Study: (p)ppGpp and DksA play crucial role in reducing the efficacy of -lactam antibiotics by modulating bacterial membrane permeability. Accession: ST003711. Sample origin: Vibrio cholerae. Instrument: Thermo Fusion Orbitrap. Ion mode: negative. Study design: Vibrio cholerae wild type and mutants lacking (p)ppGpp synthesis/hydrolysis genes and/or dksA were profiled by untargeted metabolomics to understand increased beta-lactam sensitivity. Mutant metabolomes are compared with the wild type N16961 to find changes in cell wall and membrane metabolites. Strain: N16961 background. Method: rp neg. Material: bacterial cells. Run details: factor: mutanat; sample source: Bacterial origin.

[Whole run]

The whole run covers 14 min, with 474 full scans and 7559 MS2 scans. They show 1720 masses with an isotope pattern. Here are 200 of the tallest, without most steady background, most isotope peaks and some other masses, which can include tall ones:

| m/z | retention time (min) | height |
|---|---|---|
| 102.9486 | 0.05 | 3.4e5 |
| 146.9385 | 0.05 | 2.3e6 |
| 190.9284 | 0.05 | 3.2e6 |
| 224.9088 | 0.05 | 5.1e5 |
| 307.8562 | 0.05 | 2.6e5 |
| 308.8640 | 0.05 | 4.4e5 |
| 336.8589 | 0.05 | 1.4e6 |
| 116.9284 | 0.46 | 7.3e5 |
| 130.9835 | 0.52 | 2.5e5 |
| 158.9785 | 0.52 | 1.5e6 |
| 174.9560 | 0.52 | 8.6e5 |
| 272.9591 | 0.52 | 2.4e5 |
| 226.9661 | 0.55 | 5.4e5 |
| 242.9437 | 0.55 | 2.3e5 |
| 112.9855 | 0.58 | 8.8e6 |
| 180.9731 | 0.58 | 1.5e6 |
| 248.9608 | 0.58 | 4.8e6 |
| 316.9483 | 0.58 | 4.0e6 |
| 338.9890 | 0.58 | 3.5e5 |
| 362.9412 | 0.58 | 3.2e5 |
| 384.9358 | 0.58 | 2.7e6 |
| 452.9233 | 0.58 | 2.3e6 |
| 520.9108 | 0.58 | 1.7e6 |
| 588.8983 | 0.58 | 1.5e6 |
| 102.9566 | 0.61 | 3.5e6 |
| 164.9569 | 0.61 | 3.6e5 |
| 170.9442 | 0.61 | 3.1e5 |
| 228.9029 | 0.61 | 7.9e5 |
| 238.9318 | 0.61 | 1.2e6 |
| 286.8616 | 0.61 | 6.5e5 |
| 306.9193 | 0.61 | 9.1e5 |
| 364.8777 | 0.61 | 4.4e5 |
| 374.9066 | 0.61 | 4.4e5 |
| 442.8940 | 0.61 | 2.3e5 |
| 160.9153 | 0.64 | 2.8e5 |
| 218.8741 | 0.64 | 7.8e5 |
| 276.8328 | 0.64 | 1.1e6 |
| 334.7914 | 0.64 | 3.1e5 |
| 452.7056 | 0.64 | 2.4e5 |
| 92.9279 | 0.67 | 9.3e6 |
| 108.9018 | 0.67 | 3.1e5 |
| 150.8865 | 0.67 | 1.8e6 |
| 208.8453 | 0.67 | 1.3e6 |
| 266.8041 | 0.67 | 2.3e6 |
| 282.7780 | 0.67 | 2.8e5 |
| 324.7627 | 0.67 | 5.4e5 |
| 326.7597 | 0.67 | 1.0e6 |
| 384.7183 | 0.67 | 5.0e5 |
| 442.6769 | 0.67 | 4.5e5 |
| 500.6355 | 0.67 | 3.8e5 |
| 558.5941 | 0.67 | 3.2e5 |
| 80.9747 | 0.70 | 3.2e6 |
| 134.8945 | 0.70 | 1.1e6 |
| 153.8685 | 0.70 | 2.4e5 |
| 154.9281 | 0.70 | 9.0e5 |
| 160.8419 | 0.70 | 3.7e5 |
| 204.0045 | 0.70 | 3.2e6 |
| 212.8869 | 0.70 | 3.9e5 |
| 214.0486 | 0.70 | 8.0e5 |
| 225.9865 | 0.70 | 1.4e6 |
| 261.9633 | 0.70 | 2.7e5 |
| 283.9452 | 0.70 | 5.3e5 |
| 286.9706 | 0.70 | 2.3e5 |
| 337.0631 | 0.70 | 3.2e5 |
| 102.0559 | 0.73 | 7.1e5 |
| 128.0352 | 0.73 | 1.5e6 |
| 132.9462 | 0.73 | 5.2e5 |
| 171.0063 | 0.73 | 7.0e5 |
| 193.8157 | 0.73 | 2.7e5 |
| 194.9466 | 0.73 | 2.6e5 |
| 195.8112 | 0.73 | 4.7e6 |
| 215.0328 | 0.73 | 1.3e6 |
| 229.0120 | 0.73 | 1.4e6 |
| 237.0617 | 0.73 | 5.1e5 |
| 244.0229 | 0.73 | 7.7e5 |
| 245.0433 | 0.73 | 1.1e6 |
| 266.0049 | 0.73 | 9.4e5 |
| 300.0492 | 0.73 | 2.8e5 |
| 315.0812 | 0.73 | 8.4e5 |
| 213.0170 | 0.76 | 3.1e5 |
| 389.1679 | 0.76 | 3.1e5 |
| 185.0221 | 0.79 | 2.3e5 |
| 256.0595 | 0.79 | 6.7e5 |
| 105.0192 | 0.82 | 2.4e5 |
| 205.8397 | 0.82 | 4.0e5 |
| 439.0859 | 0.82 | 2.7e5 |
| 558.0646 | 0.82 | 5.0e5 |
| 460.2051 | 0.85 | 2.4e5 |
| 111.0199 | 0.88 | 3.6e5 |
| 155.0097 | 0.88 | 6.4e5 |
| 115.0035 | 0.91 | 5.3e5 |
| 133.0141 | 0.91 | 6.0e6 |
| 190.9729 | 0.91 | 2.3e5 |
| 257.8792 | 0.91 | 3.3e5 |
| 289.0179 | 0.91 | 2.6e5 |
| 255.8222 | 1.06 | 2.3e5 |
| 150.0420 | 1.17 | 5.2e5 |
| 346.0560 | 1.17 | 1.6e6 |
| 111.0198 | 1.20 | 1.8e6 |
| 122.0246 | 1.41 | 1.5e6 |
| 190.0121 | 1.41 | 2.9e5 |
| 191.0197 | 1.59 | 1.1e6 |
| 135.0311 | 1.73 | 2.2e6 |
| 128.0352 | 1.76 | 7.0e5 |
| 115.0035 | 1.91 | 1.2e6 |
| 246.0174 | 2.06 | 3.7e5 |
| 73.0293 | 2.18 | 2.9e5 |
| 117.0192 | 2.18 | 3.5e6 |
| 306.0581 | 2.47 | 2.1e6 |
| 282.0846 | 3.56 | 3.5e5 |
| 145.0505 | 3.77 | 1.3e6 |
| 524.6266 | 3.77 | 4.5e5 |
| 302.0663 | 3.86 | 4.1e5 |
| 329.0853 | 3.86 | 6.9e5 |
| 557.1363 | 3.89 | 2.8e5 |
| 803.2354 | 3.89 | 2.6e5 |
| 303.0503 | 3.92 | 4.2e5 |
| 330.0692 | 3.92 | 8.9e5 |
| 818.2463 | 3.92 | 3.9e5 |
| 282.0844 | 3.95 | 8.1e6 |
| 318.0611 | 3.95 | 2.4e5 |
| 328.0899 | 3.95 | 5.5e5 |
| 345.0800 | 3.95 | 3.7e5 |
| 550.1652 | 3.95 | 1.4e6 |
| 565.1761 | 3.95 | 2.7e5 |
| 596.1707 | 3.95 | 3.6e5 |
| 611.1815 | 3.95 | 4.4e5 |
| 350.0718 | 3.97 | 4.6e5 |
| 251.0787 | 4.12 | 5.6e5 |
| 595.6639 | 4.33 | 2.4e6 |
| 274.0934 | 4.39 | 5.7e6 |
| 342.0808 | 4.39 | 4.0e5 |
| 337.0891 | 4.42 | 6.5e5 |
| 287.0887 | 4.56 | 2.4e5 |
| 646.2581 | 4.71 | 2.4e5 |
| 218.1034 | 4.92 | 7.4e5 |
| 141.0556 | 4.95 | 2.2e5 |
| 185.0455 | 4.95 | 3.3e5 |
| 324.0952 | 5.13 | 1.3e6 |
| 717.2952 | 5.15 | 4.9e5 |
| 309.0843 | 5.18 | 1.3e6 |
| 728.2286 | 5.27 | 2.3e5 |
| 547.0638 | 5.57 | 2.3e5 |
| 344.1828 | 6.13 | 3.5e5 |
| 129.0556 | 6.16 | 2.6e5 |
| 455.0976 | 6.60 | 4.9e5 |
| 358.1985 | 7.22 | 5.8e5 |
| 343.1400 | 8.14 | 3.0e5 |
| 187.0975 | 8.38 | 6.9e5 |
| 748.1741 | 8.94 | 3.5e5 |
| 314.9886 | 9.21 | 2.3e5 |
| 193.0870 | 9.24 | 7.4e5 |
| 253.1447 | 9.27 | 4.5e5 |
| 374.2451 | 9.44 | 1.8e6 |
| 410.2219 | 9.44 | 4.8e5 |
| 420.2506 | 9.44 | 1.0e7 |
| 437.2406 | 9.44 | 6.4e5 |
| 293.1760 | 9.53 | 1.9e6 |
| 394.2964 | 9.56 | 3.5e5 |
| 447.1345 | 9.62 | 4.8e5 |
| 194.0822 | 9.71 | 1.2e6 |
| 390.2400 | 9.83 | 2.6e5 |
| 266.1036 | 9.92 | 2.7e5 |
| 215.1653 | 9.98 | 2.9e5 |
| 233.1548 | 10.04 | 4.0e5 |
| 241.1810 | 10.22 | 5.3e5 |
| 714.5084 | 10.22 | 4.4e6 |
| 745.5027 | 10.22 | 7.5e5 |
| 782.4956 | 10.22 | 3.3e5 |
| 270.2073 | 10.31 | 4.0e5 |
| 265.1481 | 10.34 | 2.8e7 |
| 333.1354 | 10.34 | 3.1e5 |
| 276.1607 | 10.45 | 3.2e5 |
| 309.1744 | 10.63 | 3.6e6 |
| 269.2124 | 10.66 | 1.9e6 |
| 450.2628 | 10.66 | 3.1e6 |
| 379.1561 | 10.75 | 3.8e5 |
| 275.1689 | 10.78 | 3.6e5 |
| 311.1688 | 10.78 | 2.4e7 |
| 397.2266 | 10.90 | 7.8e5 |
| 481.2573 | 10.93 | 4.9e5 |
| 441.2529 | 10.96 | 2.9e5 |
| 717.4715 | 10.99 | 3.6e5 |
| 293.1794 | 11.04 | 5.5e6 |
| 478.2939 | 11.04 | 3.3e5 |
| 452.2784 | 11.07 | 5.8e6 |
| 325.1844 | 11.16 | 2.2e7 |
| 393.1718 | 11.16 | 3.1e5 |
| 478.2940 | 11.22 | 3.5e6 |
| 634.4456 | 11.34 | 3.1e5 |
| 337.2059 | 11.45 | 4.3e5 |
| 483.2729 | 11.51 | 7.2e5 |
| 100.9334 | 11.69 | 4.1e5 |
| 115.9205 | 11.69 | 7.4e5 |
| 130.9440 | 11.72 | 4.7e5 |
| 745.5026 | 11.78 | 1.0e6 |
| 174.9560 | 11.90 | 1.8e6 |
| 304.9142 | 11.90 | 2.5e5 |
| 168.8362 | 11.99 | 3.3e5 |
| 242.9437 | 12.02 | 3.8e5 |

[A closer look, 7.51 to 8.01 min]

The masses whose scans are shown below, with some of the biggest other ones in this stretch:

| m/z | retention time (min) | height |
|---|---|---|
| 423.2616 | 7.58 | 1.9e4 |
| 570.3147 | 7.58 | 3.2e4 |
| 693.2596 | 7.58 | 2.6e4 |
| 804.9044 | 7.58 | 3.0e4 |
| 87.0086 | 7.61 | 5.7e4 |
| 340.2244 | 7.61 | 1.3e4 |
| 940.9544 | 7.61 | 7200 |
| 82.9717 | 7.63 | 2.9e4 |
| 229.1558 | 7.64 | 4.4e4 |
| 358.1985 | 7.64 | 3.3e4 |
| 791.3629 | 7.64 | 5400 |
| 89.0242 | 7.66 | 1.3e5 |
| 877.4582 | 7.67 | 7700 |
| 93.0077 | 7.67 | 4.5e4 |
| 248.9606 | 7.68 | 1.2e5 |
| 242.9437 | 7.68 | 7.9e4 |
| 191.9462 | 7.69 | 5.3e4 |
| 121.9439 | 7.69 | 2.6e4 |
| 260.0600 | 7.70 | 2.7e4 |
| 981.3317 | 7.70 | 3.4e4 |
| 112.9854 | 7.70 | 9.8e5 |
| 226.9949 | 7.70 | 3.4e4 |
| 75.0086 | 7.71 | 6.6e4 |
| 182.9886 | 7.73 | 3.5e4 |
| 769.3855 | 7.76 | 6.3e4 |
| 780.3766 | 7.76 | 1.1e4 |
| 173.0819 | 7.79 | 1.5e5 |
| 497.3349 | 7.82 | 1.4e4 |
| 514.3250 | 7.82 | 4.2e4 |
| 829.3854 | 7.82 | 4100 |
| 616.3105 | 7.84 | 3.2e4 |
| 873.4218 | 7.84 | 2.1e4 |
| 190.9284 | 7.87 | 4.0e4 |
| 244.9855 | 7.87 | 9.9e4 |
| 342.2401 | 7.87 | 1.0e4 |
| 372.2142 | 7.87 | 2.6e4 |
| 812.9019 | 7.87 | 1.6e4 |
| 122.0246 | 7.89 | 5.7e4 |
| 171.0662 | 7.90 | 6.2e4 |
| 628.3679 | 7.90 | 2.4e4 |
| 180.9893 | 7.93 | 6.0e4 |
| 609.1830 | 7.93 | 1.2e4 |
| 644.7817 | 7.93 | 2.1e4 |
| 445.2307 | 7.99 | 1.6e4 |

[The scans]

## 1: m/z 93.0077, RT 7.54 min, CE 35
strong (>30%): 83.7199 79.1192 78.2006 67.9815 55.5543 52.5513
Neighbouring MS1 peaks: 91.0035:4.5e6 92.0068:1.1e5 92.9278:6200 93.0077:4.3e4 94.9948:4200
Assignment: Reads as inorganic or metal-containing ion. A better scan would help confirm this. Confidence 0.78.

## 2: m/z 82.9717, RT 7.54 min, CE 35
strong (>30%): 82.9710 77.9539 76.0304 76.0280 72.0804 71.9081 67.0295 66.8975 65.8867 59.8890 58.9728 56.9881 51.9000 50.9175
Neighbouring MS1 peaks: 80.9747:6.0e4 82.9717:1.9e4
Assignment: Reads as inorganic or metal-containing ion. Confidence 0.65.

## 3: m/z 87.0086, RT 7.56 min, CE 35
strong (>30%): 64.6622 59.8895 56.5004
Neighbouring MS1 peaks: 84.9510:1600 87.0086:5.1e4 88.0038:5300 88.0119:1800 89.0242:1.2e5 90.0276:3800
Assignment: The ion is C3H3O3-. May be an in-source fragment. Much of the strong signal is not assigned to this ion.

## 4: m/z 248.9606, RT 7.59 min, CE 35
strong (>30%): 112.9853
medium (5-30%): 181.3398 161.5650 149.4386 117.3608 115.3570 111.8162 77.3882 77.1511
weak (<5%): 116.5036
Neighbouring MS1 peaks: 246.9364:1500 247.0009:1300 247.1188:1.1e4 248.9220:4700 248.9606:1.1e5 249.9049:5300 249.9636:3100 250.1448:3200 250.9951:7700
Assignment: Reads as inorganic or metal-containing ion. A better scan would help confirm this. Confidence 0.78.

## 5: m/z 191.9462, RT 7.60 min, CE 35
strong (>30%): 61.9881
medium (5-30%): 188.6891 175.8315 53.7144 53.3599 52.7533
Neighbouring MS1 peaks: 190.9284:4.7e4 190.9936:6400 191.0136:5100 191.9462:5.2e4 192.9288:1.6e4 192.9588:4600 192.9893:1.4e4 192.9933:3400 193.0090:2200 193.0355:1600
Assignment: Reads as inorganic or metal-containing ion. A better scan would help confirm this. Confidence 0.78.

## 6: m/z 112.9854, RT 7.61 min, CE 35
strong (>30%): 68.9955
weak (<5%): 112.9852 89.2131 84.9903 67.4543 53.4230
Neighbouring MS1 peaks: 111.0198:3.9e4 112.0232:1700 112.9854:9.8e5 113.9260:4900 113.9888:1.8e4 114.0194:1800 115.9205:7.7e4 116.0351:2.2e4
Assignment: [M-H]- of C2HF3O2, probably Trifluoroacetic acid, O=C(O)C(F)(F)F. Confidence 0.81. Class: Carboxylic acids and derivatives.
Peaks: 112.9852 C2F3O2- (precursor) | 68.9955 CF3- (loss of CO2)
Structure candidates for C2HF3O2 [M-H]-, most likely first: Trifluoroacetic acid, O=C(O)C(F)(F)F: 0.81 | none of these: 0.19

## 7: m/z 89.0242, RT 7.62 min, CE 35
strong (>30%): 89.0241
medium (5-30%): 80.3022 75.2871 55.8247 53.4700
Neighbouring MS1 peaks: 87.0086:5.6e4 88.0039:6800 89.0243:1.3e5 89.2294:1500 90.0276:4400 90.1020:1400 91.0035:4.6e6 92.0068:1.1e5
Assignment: Ion formula probably C3H5O3-. May be an in-source fragment.

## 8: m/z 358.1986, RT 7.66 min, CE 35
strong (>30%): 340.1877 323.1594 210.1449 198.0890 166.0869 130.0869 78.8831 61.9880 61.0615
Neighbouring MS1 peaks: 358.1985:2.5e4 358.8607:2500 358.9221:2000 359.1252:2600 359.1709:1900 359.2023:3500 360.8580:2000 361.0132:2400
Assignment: The ion is C16H28N3O6-. Confidence 1.00. Class: Polypeptides.
Peaks: 340.1877 C16H26N3O5- (loss of H2O) | 210.1449 C7H20N3O4- (loss of C9H8O2) | 198.0890 C8H12N3O3- (loss of C8H16O3) | 166.0869 C9H12NO2- (loss of C7H16N2O4) | 130.0869 C6H12NO2-

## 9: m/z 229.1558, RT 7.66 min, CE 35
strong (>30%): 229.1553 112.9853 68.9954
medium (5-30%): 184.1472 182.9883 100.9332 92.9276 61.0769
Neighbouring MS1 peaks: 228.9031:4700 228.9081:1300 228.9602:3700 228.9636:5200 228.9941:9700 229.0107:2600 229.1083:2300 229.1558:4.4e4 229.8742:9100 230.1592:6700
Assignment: The ion is C11H21N2O3-. May be an in-source fragment. Much of the strong signal is not assigned to this ion.

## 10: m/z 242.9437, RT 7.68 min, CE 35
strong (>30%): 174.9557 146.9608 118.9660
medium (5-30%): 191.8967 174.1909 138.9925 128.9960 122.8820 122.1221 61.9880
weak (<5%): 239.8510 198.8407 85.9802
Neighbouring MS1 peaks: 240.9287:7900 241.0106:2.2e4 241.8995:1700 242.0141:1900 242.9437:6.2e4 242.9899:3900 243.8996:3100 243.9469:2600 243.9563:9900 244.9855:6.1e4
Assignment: Reads as inorganic or metal-containing ion. A better scan would help confirm this. Confidence 0.78.

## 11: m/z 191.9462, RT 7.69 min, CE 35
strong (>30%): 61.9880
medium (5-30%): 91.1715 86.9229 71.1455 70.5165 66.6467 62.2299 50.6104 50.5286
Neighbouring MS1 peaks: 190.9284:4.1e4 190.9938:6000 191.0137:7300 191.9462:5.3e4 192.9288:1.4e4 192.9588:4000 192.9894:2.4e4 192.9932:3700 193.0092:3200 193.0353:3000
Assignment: Reads as inorganic or metal-containing ion. A better scan would help confirm this. Confidence 0.78.

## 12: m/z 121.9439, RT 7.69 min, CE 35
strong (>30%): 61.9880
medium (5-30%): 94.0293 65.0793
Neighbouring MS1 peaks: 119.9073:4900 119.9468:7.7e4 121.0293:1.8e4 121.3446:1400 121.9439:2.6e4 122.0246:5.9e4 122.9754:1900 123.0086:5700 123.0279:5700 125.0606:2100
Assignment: Reads as inorganic or metal-containing ion. A better scan would help confirm this. Confidence 0.78. The spectrum may be mixed.

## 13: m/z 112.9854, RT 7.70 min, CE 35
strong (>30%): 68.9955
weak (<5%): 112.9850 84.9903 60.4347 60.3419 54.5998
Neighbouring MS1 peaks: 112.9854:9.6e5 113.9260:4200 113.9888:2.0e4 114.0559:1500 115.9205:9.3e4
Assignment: The ion is C2F3O2-. Confidence 0.97. Class: Carboxylic acids and derivatives. May be an in-source fragment.
Peaks: 112.9850 C2F3O2- (precursor) | 68.9955 CF3- (loss of CO2)

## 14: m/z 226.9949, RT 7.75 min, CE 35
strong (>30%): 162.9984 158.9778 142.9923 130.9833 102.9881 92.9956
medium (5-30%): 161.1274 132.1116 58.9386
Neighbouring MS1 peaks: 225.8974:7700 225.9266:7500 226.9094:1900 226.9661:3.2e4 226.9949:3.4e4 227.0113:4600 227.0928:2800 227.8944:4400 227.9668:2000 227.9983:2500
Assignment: The ion is C5H2F7O2-. Confidence 0.99.
Peaks: 162.9984 C4HF6- (loss of CHFO2) | 142.9923 C4F5- (loss of CH2F2O2) | 92.9956 C3F3- (loss of C2H2F4O2)

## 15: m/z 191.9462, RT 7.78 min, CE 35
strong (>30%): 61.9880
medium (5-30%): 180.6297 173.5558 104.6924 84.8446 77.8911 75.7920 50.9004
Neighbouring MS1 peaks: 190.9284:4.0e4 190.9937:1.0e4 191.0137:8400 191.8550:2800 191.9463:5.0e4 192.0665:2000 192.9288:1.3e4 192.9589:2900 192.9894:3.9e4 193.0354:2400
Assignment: Reads as inorganic or metal-containing ion. A better scan would help confirm this. Confidence 0.73.

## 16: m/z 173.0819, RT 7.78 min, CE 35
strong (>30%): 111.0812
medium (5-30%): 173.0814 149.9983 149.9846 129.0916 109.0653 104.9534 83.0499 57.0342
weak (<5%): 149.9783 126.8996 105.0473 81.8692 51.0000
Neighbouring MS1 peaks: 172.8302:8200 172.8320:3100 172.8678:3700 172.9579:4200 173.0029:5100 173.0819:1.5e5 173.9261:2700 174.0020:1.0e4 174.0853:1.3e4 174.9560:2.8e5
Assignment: [M-H]- of Suberic acid (C8H14O4); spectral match. O=C(O)CCCCCCC(=O)O Lipid shorthand: FA 8:1;O2. The spectrum does not separate it from Diethyl succinate (CCOC(=O)CCC(=O)OCC). Class: Fatty Acyls.
Peaks: 173.0814 C8H13O4- (precursor) | 129.0916 C7H13O2- (loss of CO2) | 111.0812 C7H11O- (loss of CH2O3) | 109.0653 C7H9O- (loss of CH2O2 + H2O) | 83.0499 C5H7O- (loss of C3H6O3) | 57.0342 C3H5O- (loss of C5H8O3)

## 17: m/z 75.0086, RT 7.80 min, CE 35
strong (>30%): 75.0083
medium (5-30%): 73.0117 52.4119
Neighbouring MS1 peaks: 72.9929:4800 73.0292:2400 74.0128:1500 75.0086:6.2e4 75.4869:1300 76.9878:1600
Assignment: The ion is C2H3O3-. May be an in-source fragment.

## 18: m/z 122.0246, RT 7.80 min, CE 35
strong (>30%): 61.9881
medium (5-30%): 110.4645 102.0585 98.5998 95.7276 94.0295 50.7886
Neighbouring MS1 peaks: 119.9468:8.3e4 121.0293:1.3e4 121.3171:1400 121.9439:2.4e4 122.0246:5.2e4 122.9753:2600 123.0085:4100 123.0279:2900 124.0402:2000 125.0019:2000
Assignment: Ion formula probably C6H4NO2-. A better scan would help confirm this. Much of the strong signal is not assigned to this ion.

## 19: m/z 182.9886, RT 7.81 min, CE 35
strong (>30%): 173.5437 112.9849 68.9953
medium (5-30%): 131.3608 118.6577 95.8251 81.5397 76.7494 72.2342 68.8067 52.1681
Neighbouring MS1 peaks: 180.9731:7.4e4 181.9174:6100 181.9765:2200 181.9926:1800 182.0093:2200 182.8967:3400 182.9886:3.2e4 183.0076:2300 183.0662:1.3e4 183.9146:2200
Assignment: The ion is C3HF6O2-. A better scan would help confirm this. Much of the strong signal is not assigned to this ion.

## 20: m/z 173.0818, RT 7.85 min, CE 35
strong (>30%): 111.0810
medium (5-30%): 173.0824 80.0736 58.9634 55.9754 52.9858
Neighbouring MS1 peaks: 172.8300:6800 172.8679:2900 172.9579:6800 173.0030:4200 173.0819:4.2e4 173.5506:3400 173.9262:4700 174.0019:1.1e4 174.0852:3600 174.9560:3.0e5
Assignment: The ion is C8H13O4-. Confidence 0.96.
Peaks: 173.0824 C8H13O4- (precursor) | 111.0810 C7H11O- (loss of CH2O3)

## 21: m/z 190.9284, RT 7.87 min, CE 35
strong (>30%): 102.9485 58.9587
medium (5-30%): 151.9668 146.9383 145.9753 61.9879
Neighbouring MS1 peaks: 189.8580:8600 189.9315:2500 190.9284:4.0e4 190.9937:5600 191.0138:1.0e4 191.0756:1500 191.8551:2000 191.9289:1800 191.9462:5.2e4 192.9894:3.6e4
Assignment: Reads as inorganic or metal-containing ion. Confidence 0.80.

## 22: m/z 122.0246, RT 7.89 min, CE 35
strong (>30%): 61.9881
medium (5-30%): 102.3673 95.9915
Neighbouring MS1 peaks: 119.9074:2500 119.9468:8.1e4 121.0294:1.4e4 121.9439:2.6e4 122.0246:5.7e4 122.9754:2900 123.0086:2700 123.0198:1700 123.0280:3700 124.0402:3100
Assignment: Ion formula probably C6H4NO2-. A better scan would help confirm this. Much of the strong signal is not assigned to this ion.

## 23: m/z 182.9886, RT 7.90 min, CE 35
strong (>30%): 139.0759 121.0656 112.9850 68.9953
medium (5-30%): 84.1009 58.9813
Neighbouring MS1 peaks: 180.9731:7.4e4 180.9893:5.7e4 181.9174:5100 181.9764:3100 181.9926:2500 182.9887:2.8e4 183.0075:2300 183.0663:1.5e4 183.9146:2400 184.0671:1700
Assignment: [M-H]- of C3H2F6O2; best candidate, uncertain: 1,1,1,3,3,3-hexafluoropropane-2,2-diol, OC(O)(C(F)(F)F)C(F)(F)F. Confidence 0.51.
Peaks: 112.9850 C2F3O2- (loss of CHF3) | 68.9953 CF3- (loss of C2HF3O2)
Structure candidates for C3H2F6O2 [M-H]-, most likely first: 1,1,1,3,3,3-hexafluoropropane-2,2-diol, OC(O)(C(F)(F)F)C(F)(F)F: 0.51 | 1,1,2,3,3,3-hexafluoropropane-1,2-diol, OC(F)(F)C(O)(F)C(F)(F)F: 0.08 | none of these: 0.41

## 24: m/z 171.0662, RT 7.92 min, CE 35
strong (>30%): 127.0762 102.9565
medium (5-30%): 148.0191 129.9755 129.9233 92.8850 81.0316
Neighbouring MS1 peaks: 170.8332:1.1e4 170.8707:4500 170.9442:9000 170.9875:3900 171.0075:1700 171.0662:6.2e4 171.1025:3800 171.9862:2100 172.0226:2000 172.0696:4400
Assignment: C8H11O4-; most likely C8H12O4 as [M-H]-. No structure assigned. Much of the strong signal is not assigned to this ion.

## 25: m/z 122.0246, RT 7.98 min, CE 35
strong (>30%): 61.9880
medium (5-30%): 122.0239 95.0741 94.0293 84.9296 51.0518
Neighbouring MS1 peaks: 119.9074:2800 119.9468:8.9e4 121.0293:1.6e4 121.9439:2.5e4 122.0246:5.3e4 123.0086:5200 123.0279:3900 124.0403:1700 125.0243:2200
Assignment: Ion formula probably C6H4NO2-. A better scan would help confirm this. Much of the strong signal is not assigned to this ion.

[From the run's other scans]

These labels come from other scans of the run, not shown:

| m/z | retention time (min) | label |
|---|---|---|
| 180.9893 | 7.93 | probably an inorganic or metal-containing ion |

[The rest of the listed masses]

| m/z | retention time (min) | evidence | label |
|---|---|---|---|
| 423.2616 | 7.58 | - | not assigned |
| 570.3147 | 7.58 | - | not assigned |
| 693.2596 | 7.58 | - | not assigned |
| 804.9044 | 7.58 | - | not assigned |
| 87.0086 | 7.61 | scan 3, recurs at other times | probably C3H3O3- (the spectrum may be mixed) (perhaps background, or a peak's tail) |
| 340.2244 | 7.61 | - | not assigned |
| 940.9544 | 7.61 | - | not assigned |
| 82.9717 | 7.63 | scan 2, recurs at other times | probably an inorganic or metal-containing ion (perhaps background, or a peak's tail) |
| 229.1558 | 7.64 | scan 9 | probably C11H21N2O3- (the spectrum may be mixed) |
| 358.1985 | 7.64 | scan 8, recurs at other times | C16H28N3O6- (perhaps background, or a peak's tail) |
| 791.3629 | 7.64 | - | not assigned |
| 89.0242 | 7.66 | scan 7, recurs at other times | tentatively C3H5O3- (perhaps background, or a peak's tail) |
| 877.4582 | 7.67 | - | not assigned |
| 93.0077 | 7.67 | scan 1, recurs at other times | probably an inorganic or metal-containing ion (perhaps background, or a peak's tail) |
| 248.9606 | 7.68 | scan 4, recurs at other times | probably an inorganic or metal-containing ion (perhaps background, or a peak's tail) |
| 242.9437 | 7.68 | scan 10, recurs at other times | probably an inorganic or metal-containing ion (perhaps background, or a peak's tail) |
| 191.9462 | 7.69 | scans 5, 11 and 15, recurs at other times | probably an inorganic or metal-containing ion (perhaps background, or a peak's tail) |
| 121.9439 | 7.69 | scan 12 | probably an inorganic or metal-containing ion |
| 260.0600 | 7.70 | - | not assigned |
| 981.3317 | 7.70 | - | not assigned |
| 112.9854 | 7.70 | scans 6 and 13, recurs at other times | likely Trifluoroacetic acid, C2HF3O2 [M-H]-, usually a lab contaminant (perhaps background, or a peak's tail) |
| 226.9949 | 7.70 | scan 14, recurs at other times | C5H2F7O2- (perhaps background, or a peak's tail) |
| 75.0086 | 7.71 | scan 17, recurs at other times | probably C2H3O3- (perhaps background, or a peak's tail) |
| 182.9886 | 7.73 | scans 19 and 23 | tentatively 1,1,1,3,3,3-hexafluoropropane-2,2-diol, C3H2F6O2 [M-H]-, usually a lab contaminant |
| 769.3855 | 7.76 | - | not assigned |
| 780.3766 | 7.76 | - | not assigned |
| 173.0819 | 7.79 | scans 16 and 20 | putatively Suberic acid or an isomer, C8H14O4 [M-H]- |
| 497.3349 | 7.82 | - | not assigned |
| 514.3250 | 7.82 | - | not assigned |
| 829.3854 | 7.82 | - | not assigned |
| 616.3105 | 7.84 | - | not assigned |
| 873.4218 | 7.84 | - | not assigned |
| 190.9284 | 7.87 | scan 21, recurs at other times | probably an inorganic or metal-containing ion (perhaps background, or a peak's tail) |
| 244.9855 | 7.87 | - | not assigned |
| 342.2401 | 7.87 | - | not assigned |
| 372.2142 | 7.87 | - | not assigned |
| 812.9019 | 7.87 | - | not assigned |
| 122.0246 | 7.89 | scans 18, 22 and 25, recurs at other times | tentatively C6H4NO2- (the spectrum may be mixed) (perhaps background, or a peak's tail) |
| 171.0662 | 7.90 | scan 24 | probably C8H12O4 [M-H]- (the spectrum may be mixed) |
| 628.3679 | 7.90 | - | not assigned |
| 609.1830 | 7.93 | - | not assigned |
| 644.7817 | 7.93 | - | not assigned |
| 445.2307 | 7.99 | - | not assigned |